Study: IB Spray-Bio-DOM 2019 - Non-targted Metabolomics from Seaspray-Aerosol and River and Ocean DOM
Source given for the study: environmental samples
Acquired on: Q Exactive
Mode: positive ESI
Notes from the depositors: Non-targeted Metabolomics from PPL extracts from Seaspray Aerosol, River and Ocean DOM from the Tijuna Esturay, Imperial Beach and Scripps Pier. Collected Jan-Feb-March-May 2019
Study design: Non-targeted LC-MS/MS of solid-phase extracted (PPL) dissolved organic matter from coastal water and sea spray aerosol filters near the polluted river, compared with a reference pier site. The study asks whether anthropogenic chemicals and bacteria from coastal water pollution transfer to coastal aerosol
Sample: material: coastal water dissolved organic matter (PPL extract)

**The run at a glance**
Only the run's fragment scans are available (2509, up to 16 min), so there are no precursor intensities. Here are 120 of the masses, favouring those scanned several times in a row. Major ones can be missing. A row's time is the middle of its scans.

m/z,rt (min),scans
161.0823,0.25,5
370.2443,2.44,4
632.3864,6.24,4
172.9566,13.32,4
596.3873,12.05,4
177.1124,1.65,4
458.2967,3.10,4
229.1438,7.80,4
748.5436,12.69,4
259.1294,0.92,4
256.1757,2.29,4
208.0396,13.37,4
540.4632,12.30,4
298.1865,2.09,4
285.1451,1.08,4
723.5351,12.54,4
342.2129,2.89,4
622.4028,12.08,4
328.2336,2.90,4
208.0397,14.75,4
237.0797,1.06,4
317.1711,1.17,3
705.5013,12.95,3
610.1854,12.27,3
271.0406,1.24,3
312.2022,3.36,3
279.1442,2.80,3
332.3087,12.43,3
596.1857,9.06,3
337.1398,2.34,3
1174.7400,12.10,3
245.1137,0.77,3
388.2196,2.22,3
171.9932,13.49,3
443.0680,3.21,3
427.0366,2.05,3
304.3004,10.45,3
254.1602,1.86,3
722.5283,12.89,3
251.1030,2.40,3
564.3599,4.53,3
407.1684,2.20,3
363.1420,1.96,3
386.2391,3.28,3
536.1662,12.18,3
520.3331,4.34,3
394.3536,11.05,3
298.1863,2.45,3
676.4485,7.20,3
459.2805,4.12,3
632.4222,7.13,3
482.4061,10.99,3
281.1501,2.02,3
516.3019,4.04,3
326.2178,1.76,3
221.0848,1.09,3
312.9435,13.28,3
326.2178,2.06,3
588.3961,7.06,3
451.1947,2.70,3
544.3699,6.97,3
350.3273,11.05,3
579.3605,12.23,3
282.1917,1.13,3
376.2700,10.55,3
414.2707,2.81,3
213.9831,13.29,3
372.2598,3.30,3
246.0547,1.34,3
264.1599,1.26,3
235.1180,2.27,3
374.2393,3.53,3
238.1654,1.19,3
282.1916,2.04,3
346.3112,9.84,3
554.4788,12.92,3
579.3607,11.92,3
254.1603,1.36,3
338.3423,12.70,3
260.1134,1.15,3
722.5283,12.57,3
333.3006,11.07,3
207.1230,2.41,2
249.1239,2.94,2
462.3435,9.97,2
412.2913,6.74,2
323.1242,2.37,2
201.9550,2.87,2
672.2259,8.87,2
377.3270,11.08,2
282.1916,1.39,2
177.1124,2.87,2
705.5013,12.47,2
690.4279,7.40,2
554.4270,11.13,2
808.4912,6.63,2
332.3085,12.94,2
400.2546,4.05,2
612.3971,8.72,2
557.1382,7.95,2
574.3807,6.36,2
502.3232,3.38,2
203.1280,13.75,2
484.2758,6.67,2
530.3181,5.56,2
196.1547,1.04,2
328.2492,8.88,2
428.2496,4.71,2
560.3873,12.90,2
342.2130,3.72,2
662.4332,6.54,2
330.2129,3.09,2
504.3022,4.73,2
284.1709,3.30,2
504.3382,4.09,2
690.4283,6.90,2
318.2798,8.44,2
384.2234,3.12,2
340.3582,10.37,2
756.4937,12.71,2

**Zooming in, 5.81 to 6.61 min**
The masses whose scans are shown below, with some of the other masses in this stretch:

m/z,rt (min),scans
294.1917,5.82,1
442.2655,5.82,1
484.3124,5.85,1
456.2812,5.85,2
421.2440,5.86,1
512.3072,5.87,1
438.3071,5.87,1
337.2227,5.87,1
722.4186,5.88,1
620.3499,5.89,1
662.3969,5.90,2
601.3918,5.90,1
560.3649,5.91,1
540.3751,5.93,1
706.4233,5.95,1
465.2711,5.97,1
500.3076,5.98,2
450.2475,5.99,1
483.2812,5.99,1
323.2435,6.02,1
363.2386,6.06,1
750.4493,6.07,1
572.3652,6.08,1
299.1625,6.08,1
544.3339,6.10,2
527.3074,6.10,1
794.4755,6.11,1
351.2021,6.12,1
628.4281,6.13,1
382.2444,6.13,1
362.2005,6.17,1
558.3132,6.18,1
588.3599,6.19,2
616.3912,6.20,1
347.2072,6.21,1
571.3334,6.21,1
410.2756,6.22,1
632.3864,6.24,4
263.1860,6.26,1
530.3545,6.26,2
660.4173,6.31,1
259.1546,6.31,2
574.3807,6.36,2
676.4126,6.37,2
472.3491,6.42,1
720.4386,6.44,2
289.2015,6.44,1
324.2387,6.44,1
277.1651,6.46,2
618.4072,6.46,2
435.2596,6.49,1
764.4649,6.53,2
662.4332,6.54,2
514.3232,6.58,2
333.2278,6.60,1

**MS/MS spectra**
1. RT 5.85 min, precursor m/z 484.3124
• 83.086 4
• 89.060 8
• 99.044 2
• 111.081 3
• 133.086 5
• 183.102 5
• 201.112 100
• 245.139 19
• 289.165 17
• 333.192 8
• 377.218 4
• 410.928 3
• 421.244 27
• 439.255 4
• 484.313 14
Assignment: Ion formula probably C22H46NO10+.
Annotated peaks: 484.313 precursor | 421.244 C20H37O9+ | 245.139 C12H21O5+ | 201.112 C10H17O4+ | 183.102 C10H15O3+ | 89.060 C4H9O2+

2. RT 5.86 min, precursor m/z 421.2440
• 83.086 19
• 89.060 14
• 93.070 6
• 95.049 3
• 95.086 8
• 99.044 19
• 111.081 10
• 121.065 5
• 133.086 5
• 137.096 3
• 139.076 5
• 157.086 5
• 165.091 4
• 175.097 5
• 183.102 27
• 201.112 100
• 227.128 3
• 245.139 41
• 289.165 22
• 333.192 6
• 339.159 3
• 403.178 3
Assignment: Ion C20H37O9+, likely [M+H]+ of C20H36O9; structure open.
Annotated peaks: 333.192 C16H29O7+ (C4H8O2 lost) | 289.165 C14H25O6+ (C6H12O3 lost) | 245.139 C12H21O5+ (C8H16O4 lost) | 201.112 C10H17O4+ | 183.102 C10H15O3+ | 175.097 C8H15O4+ | 165.091 C10H13O2+ | 157.086 C8H13O3+ | 139.076 C8H11O2+ | 121.065 C8H9O+ | 111.081 C7H11O+ | 99.044 C5H7O2+ | 95.086 C7H11+ | 93.070 C7H9+ | 89.060 C4H9O2+ | 83.086 C6H11+
Structure candidates for C20H36O9 [M+H]+, most likely first: O=C1CCCCCCC(=O)OCCOCCOCCOCCOCCOCCO1 (in silico) (13%) | something else (87%)

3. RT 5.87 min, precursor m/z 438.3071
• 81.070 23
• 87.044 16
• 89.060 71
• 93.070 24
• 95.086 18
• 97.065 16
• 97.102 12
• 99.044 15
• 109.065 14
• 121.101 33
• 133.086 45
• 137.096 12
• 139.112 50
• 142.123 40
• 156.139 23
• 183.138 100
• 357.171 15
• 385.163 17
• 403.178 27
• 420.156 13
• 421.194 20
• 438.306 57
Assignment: Ion formula probably C21H44NO8+. Another ion of the same compound would help confirm this.
Annotated peaks: 438.306 precursor | 183.138 C11H19O2+ | 156.139 C9H18NO+ | 142.123 C8H16NO+ | 139.112 C9H15O+ | 137.096 C9H13O+ | 121.101 C9H13+ | 109.065 C7H9O+ | 99.044 C5H7O2+ | 97.102 C7H13+ | 97.065 C6H9O+ | 95.086 C7H11+ | 93.070 C7H9+ | 89.060 C4H9O2+ | 87.044 C4H7O2+ | 81.070 C6H9+

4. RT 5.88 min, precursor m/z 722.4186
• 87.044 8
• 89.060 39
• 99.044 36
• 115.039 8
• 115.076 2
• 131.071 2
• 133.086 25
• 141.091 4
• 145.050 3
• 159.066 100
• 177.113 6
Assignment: Candidate ion formulas, none certain: C31H64NO17+, score 0.53. The first would be C31H60O17 as [M+NH4]+. Under C31H64NO17+: assigned product ions: 177.113 C8H17O4+, 159.066 C7H11O4+, 115.039 C5H7O3+, 99.044 C5H7O2+, 89.060 C4H9O2+, 87.044 C4H7O2+. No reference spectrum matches.

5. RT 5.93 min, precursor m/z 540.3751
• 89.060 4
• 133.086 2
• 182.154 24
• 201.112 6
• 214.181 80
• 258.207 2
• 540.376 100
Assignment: Ion formula probably C26H54NO10+. The call may need more than this one scan.
Annotated peaks: 540.376 precursor | 214.181 C12H24NO2+ | 201.112 C10H17O4+ | 182.154 C11H20NO+ | 89.060 C4H9O2+

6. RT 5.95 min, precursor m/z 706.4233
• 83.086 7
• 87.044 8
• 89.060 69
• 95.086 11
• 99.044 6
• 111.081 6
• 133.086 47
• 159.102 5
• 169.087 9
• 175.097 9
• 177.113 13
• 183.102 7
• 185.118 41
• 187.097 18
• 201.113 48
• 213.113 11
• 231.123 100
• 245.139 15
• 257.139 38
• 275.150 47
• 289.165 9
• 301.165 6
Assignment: Ion C31H64NO16+, likely [M+NH4]+ of C31H60O16; structure open.
Annotated peaks: 301.165 C15H25O6+ | 289.165 C14H25O6+ | 275.150 C13H23O6+ | 257.139 C13H21O5+ | 245.139 C12H21O5+ | 231.123 C11H19O5+ | 213.113 C11H17O4+ | 201.113 C10H17O4+ | 187.097 C9H15O4+ | 185.118 C10H17O3+ | 183.102 C10H15O3+ | 177.113 C8H17O4+ | 175.097 C8H15O4+ | 169.087 C9H13O3+ | 159.102 C8H15O3+ | 111.081 C7H11O+ | 99.044 C5H7O2+ | 95.086 C7H11+ | 89.060 C4H9O2+ | 87.044 C4H7O2+ | 83.086 C6H11+

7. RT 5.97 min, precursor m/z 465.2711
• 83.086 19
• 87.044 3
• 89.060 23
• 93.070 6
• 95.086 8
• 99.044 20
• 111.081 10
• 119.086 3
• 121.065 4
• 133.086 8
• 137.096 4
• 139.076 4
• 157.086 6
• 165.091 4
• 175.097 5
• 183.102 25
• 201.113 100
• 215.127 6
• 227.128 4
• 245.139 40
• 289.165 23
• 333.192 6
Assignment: Ion C22H41O10+, likely [M+H]+ of C22H40O10; structure open.
Annotated peaks: 333.192 C16H29O7+ (C6H12O3 lost) | 289.165 C14H25O6+ (C8H16O4 lost) | 245.139 C12H21O5+ | 227.128 C12H19O4+ | 215.127 C11H19O4+ | 201.113 C10H17O4+ | 183.102 C10H15O3+ | 175.097 C8H15O4+ | 165.091 C10H13O2+ | 157.086 C8H13O3+ | 139.076 C8H11O2+ | 121.065 C8H9O+ | 111.081 C7H11O+ | 99.044 C5H7O2+ | 95.086 C7H11+ | 93.070 C7H9+ | 89.060 C4H9O2+ | 83.086 C6H11+
Structure candidates for C22H40O10 [M+H]+, most likely first: O=C1CCCCCCC(=O)OCCOCCOCCOCCOCCOCCOCCO1 (in silico) (10%) | something else (90%)

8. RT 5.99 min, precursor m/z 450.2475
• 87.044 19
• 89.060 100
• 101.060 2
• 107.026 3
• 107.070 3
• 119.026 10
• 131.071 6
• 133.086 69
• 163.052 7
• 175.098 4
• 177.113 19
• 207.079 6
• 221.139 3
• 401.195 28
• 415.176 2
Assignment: Low-mass fragments fit 131.071 C6H11O3+, 89.060 C4H9O2+, 87.044 C4H7O2+. Candidate ion formulas, none certain: C22H37NNaO7+, score 0.09. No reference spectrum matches.

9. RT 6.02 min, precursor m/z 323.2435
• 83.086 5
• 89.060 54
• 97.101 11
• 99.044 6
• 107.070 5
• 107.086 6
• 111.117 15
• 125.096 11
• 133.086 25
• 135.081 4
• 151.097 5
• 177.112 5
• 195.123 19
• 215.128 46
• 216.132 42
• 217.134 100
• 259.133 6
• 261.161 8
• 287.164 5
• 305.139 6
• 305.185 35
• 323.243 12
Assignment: Ion formula probably C16H35O6+. The call may need more than this one scan. Much of the strong signal is not assigned to this ion.

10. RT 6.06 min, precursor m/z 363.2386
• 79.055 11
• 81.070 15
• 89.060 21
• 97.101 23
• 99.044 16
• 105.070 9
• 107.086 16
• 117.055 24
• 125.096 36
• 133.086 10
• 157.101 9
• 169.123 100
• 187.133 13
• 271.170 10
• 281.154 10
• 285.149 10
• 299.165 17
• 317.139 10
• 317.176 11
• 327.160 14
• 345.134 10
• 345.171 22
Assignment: Ion C18H35O7+, likely [M+H]+ of C18H34O7; structure open. This scan alone may not settle the call.
Annotated peaks: 187.133 C10H19O3+ (C8H16O4 lost) | 169.123 C10H17O2+ (C8H18O5 lost) | 157.101 C12H13+ | 125.096 C8H13O+ | 117.055 C5H9O3+ | 107.086 C8H11+ | 105.070 C8H9+ | 99.044 C5H7O2+ | 97.101 C7H13+ | 89.060 C4H9O2+ | 81.070 C6H9+ | 79.055 C6H7+

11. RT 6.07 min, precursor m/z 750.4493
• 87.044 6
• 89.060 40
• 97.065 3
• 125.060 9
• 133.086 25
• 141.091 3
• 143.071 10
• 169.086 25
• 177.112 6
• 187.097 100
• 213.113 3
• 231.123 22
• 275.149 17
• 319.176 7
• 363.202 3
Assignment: Ion C33H68NO17+, likely [M+NH4]+ of C33H64O17; structure open.
Annotated peaks: 319.176 C15H27O7+ | 275.149 C13H23O6+ | 231.123 C11H19O5+ | 187.097 C9H15O4+ | 177.112 C8H17O4+ | 169.086 C9H13O3+ | 143.071 C7H11O3+ | 125.060 C7H9O2+ | 89.060 C4H9O2+ | 87.044 C4H7O2+
Structure candidates for C33H64O17 [M+NH4]+, most likely first: O=C(O)CCCCCC(=O)OCCOCCOCCOCCOCCOCCOCCOCCOCCOCCOCCOCCOCCO (in silico) (11%) | CC(OCCOCCOCCOCCOCCOCCOCCOCCOCCOCCOCCOCCOCCOCCO)=C(C)C(=O)O (4%) | something else (85%)

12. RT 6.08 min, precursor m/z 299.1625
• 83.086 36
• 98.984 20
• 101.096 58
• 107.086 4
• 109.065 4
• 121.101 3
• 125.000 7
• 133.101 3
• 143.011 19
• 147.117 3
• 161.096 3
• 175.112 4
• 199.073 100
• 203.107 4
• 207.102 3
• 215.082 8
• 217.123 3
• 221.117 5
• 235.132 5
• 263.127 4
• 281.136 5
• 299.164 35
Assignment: Likely Bis(2-butoxyethyl) hydrogen phosphate, CCCCOCCOP(=O)(O)OCCOCCCC or a close isomer (C12H27O6P, [M+H]+). Likely class: Organic phosphoric acids and derivatives.
Annotated peaks: 299.164 precursor | 199.073 C6H16O5P+ (C6H12O lost) | 143.011 C2H8O5P+ (C10H20O lost) | 125.000 C2H6O4P+ (C10H22O2 lost) | 101.096 C6H13O+ (C6H15O5P lost) | 98.984 H4O4P+ | 83.086 C6H11+
Structure candidates for C12H27O6P [M+H]+, most likely first: Bis(2-butoxyethyl) hydrogen phosphate, CCCCOCCOP(=O)(O)OCCOCCCC (28%) | something else (72%)

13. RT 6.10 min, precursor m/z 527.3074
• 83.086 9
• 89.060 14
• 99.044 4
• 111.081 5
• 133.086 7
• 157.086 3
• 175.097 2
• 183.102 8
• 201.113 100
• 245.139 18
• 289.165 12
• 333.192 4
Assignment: [M+H]+ of C24H46O12, probably O=C(CCCCCCC(=O)OCCOCCOCCOCCO)OCCOCCOCCOCCO.
Annotated peaks: 289.165 C14H25O6+ | 245.139 C12H21O5+ | 201.113 C10H17O4+ | 183.102 C10H15O3+ | 111.081 C7H11O+ | 89.060 C4H9O2+ | 83.086 C6H11+
Structure candidates for C24H46O12 [M+H]+, most likely first: O=C(CCCCCCC(=O)OCCOCCOCCOCCO)OCCOCCOCCOCCO (74%) | something else (26%)

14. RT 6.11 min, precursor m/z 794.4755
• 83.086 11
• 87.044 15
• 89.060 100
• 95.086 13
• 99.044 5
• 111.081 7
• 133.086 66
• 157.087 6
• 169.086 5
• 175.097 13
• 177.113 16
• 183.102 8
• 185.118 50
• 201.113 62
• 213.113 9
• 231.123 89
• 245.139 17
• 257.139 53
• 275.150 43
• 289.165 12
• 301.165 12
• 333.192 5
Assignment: Ion C35H72NO18+, likely [M+NH4]+ of C35H68O18; structure open. This scan alone may not settle the call.
Annotated peaks: 333.192 C16H29O7+ | 301.165 C15H25O6+ | 289.165 C14H25O6+ | 275.150 C13H23O6+ | 257.139 C13H21O5+ | 245.139 C12H21O5+ | 231.123 C11H19O5+ | 213.113 C11H17O4+ | 201.113 C10H17O4+ | 185.118 C10H17O3+ | 183.102 C10H15O3+ | 177.113 C8H17O4+ | 175.097 C8H15O4+ | 169.086 C9H13O3+ | 157.087 C8H13O3+ | 111.081 C7H11O+ | 99.044 C5H7O2+ | 95.086 C7H11+ | 89.060 C4H9O2+ | 87.044 C4H7O2+ | 83.086 C6H11+

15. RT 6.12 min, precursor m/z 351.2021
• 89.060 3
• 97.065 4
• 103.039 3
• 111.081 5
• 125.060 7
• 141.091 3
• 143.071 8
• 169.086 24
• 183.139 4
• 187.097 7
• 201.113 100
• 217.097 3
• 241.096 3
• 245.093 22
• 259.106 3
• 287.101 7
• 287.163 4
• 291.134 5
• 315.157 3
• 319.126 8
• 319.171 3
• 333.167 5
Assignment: Tentatively O=C(O)CCCCCCC(=O)OCCOCCOCCOCCO or a related isomer (C16H30O8, [M+H]+).
Annotated peaks: 201.113 C10H17O4+ (C6H14O4 lost) | 187.097 C9H15O4+ (C7H16O4 lost) | 169.086 C9H13O3+ | 143.071 C7H11O3+ | 125.060 C7H9O2+ | 111.081 C7H11O+

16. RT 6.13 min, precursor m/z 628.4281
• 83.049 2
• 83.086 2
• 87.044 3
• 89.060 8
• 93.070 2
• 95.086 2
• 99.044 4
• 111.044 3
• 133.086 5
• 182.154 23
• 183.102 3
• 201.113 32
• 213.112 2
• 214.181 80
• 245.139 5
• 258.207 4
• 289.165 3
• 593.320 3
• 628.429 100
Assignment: Low-mass fragments fit 89.060 C4H9O2+. Candidate ion formulas, none certain: C30H62NO12+, score 0.46. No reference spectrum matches.

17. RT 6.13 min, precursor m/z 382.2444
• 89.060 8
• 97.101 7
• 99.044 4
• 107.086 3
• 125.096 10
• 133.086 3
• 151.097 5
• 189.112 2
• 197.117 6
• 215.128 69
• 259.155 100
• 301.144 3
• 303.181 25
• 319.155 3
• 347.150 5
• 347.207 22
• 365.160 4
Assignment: Ion formula C17H36NO8+; adduct and structure open. This scan alone may not settle the call. Much of the strong signal is not assigned to this ion.

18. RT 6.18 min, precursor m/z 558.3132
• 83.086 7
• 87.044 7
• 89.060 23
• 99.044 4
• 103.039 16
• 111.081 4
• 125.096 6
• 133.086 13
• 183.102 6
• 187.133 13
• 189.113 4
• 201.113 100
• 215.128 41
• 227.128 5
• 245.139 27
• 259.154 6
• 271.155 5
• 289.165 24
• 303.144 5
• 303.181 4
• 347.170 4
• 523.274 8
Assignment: Ion C24H48NO13+, likely [M+NH4]+ of C24H44O13; structure open. Likely class: Carboxylic acids and derivatives.
Annotated peaks: 303.181 C15H27O6+ | 303.144 C14H23O7+ | 289.165 C14H25O6+ | 271.155 C14H23O5+ | 259.154 C13H23O5+ | 245.139 C12H21O5+ | 227.128 C12H19O4+ | 215.128 C11H19O4+ | 201.113 C10H17O4+ | 189.113 C9H17O4+ | 187.133 C10H19O3+ | 183.102 C10H15O3+ | 125.096 C8H13O+ | 111.081 C7H11O+ | 103.039 C4H7O3+ | 99.044 C5H7O2+ | 89.060 C4H9O2+ | 87.044 C4H7O2+ | 83.086 C6H11+
Structure candidates for C24H44O13 [M+NH4]+, most likely first: O=C(O)CCCCCCC(=O)OCCOCCOCCOCCOCCOCCOCCOCC(=O)O (in silico) (14%) | something else (86%)

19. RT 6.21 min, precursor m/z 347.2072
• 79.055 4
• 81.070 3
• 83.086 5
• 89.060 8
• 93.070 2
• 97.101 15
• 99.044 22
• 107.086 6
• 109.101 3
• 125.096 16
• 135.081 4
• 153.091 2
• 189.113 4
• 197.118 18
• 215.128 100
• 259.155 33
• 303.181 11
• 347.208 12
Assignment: Ion C17H31O7+, likely [M+H]+ of C17H30O7; structure open.
Annotated peaks: 347.208 precursor | 303.181 C15H27O6+ (C2H4O lost) | 259.155 C13H23O5+ (C4H8O2 lost) | 215.128 C11H19O4+ (C6H12O3 lost) | 197.118 C11H17O3+ (C6H14O4 lost) | 189.113 C9H17O4+ (C8H14O3 lost) | 125.096 C8H13O+ | 107.086 C8H11+ | 99.044 C5H7O2+ | 97.101 C7H13+ | 89.060 C4H9O2+ | 83.086 C6H11+ | 79.055 C6H7+
Structure candidates, most likely first: 1,4,7,10,13-pentaoxacyclodocosane-14,22-dione, O=C1CCCCCCCC(=O)OCCOCCOCCOCCO1 as [M+H]+ (48%) | bis[2-(2-hydroxyethoxy)ethyl] nonanedioate, O=C(CCCCCCCC(=O)OCCOCCO)OCCOCCO as [M+H-H2O]+ (10%) | something else (42%)

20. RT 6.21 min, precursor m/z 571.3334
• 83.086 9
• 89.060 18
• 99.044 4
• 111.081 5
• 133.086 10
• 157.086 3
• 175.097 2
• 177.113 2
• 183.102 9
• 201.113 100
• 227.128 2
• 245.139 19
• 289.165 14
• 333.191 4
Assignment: Ion C26H51O13+, likely [M+H]+ of C26H50O13; structure open. Likely class: Organooxygen compounds.
Annotated peaks: 289.165 C14H25O6+ | 245.139 C12H21O5+ | 201.113 C10H17O4+ | 183.102 C10H15O3+ | 111.081 C7H11O+ | 99.044 C5H7O2+ | 89.060 C4H9O2+ | 83.086 C6H11+

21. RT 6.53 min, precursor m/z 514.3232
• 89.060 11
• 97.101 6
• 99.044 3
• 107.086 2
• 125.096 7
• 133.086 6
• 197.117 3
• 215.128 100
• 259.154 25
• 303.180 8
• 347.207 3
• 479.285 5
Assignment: Ion C23H48NO11+, likely [M+NH4]+ of C23H44O11; structure open.
Annotated peaks: 479.285 C23H43O10+ (H2O + NH3 lost) | 259.154 C13H23O5+ | 215.128 C11H19O4+ | 125.096 C8H13O+ | 97.101 C7H13+ | 89.060 C4H9O2+
Structure candidates for C23H44O11 [M+NH4]+, most likely first: O=C(O)CCCCCCCC(=O)OCCOCCOCCOCCOCCOCCOCCO (in silico) (15%) | O=C(CCCCCCCC(=O)OCCOCCOCCOCCO)OCCOCCOCCO (in silico) (7%) | something else (78%)

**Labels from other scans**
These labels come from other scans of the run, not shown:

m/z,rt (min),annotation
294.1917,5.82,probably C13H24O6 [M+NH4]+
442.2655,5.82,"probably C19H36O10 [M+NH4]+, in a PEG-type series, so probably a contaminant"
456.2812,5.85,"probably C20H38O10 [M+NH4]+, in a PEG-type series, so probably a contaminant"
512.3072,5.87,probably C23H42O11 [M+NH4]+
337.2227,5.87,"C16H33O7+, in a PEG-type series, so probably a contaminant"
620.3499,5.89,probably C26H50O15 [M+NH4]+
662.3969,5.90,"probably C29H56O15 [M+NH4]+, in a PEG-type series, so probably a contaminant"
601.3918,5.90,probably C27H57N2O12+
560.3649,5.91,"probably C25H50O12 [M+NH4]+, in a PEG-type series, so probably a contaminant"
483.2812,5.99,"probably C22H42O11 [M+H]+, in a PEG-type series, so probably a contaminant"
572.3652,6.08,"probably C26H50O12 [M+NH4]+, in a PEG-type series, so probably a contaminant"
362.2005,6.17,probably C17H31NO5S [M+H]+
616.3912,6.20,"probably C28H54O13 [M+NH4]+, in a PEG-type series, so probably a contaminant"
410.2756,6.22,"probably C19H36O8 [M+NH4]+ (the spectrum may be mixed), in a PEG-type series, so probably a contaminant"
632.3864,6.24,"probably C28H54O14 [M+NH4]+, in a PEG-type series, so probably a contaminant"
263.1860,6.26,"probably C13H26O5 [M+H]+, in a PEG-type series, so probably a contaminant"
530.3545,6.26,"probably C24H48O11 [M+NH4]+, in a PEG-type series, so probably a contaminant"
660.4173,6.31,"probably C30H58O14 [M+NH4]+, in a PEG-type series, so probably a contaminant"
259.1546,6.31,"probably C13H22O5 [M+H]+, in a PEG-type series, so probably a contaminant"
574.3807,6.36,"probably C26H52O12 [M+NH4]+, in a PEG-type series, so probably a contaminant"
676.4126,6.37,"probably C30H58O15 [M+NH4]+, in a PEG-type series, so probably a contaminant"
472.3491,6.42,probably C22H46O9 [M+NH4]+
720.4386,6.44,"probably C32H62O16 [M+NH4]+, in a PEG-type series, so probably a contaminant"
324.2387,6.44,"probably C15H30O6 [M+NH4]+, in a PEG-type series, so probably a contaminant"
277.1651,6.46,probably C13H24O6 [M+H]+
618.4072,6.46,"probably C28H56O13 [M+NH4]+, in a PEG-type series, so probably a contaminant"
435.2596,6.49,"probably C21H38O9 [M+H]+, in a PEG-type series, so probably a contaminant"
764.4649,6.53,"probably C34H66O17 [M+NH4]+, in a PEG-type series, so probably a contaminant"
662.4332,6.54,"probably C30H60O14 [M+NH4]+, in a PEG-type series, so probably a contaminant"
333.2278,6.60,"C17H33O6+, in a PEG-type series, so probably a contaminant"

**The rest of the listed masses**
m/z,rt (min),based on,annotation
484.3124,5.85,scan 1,"tentatively C22H46NO10+, in a PEG-type series, so probably a contaminant"
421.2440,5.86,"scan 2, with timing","probably [M+H-H2O]+ of the molecule that gives 456.2812 (C20H38O10), in a PEG-type series, so probably a contaminant"
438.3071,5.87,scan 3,tentatively C21H44NO8+
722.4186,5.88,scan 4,no label
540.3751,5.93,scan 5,tentatively C26H54NO10+
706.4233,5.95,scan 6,"probably C31H60O16 [M+NH4]+, in a PEG-type series, so probably a contaminant"
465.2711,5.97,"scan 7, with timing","probably [M+H-H2O]+ of the molecule that gives 483.2812 (C22H42O11), in a PEG-type series, so probably a contaminant"
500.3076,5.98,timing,"probably [M+NH4]+ of the molecule that gives 483.2812 (C22H42O11), in a PEG-type series, so probably a contaminant"
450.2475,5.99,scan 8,no label
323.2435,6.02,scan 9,tentatively C16H35O6+ (the spectrum may be mixed)
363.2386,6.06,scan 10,probably C18H34O7 [M+H]+
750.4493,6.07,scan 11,"probably C33H64O17 [M+NH4]+, in a PEG-type series, so probably a contaminant"
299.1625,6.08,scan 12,"likely Bis(2-butoxyethyl) hydrogen phosphate or an isomer, C12H27O6P [M+H]+, usually a lab contaminant"
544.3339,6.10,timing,"probably [M+NH4]+ of the molecule that gives 527.3074 (likely O=C(CCCCCCC(=O)OCCOCCOCCOCCO)OCCOCCOCCOCCO), usually a lab contaminant"
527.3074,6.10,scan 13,"likely O=C(CCCCCCC(=O)OCCOCCOCCOCCO)OCCOCCOCCOCCO, C24H46O12 [M+H]+, usually a lab contaminant"
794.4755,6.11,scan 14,"probably C35H68O18 [M+NH4]+, in a PEG-type series, so probably a contaminant"
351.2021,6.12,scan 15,"tentatively O=C(O)CCCCCCC(=O)OCCOCCOCCOCCO or an isomer, C16H30O8 [M+H]+, usually a lab contaminant"
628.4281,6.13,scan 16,no label
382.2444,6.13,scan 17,probably C17H36NO8+ (the spectrum may be mixed)
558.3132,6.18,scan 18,"probably C24H44O13 [M+NH4]+, in a PEG-type series, so probably a contaminant"
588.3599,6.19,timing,"probably [M+NH4]+ of the molecule that gives 571.3334 (C26H50O13), in a PEG-type series, so probably a contaminant"
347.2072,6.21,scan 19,"probably C17H30O7 [M+H]+, in a PEG-type series, so probably a contaminant"
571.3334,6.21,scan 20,"probably C26H50O13 [M+H]+, in a PEG-type series, so probably a contaminant"
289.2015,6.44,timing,"probably [M+H-H2O]+ of the molecule that gives 324.2387 (C15H30O6), in a PEG-type series, so probably a contaminant"
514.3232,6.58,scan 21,"probably C23H44O11 [M+NH4]+, in a PEG-type series, so probably a contaminant"

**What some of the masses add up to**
- At 5.85 min, 2 masses probably come from one molecule, C20H38O10, in a PEG-type series, so probably a contaminant: 456.2812 [M+NH4]+ and 421.2440 [M+H-H2O]+.
- At 5.99 min, 3 masses probably come from one molecule, C22H42O11, in a PEG-type series, so probably a contaminant: 483.2812 [M+H]+, 500.3076 [M+NH4]+ and 465.2711 [M+H-H2O]+.
- At 6.10 min, 2 masses probably come from one molecule, likely O=C(CCCCCCC(=O)OCCOCCOCCOCCO)OCCOCCOCCOCCO (C24H46O12), usually a lab contaminant: 527.3074 [M+H]+ and 544.3339 [M+NH4]+.
- At 6.21 min, 2 masses probably come from one molecule, C26H50O13, in a PEG-type series, so probably a contaminant: 571.3334 [M+H]+ and 588.3599 [M+NH4]+.
- At 6.44 min, 2 masses probably come from one molecule, C15H30O6, in a PEG-type series, so probably a contaminant: 324.2387 [M+NH4]+ and 289.2015 [M+H-H2O]+.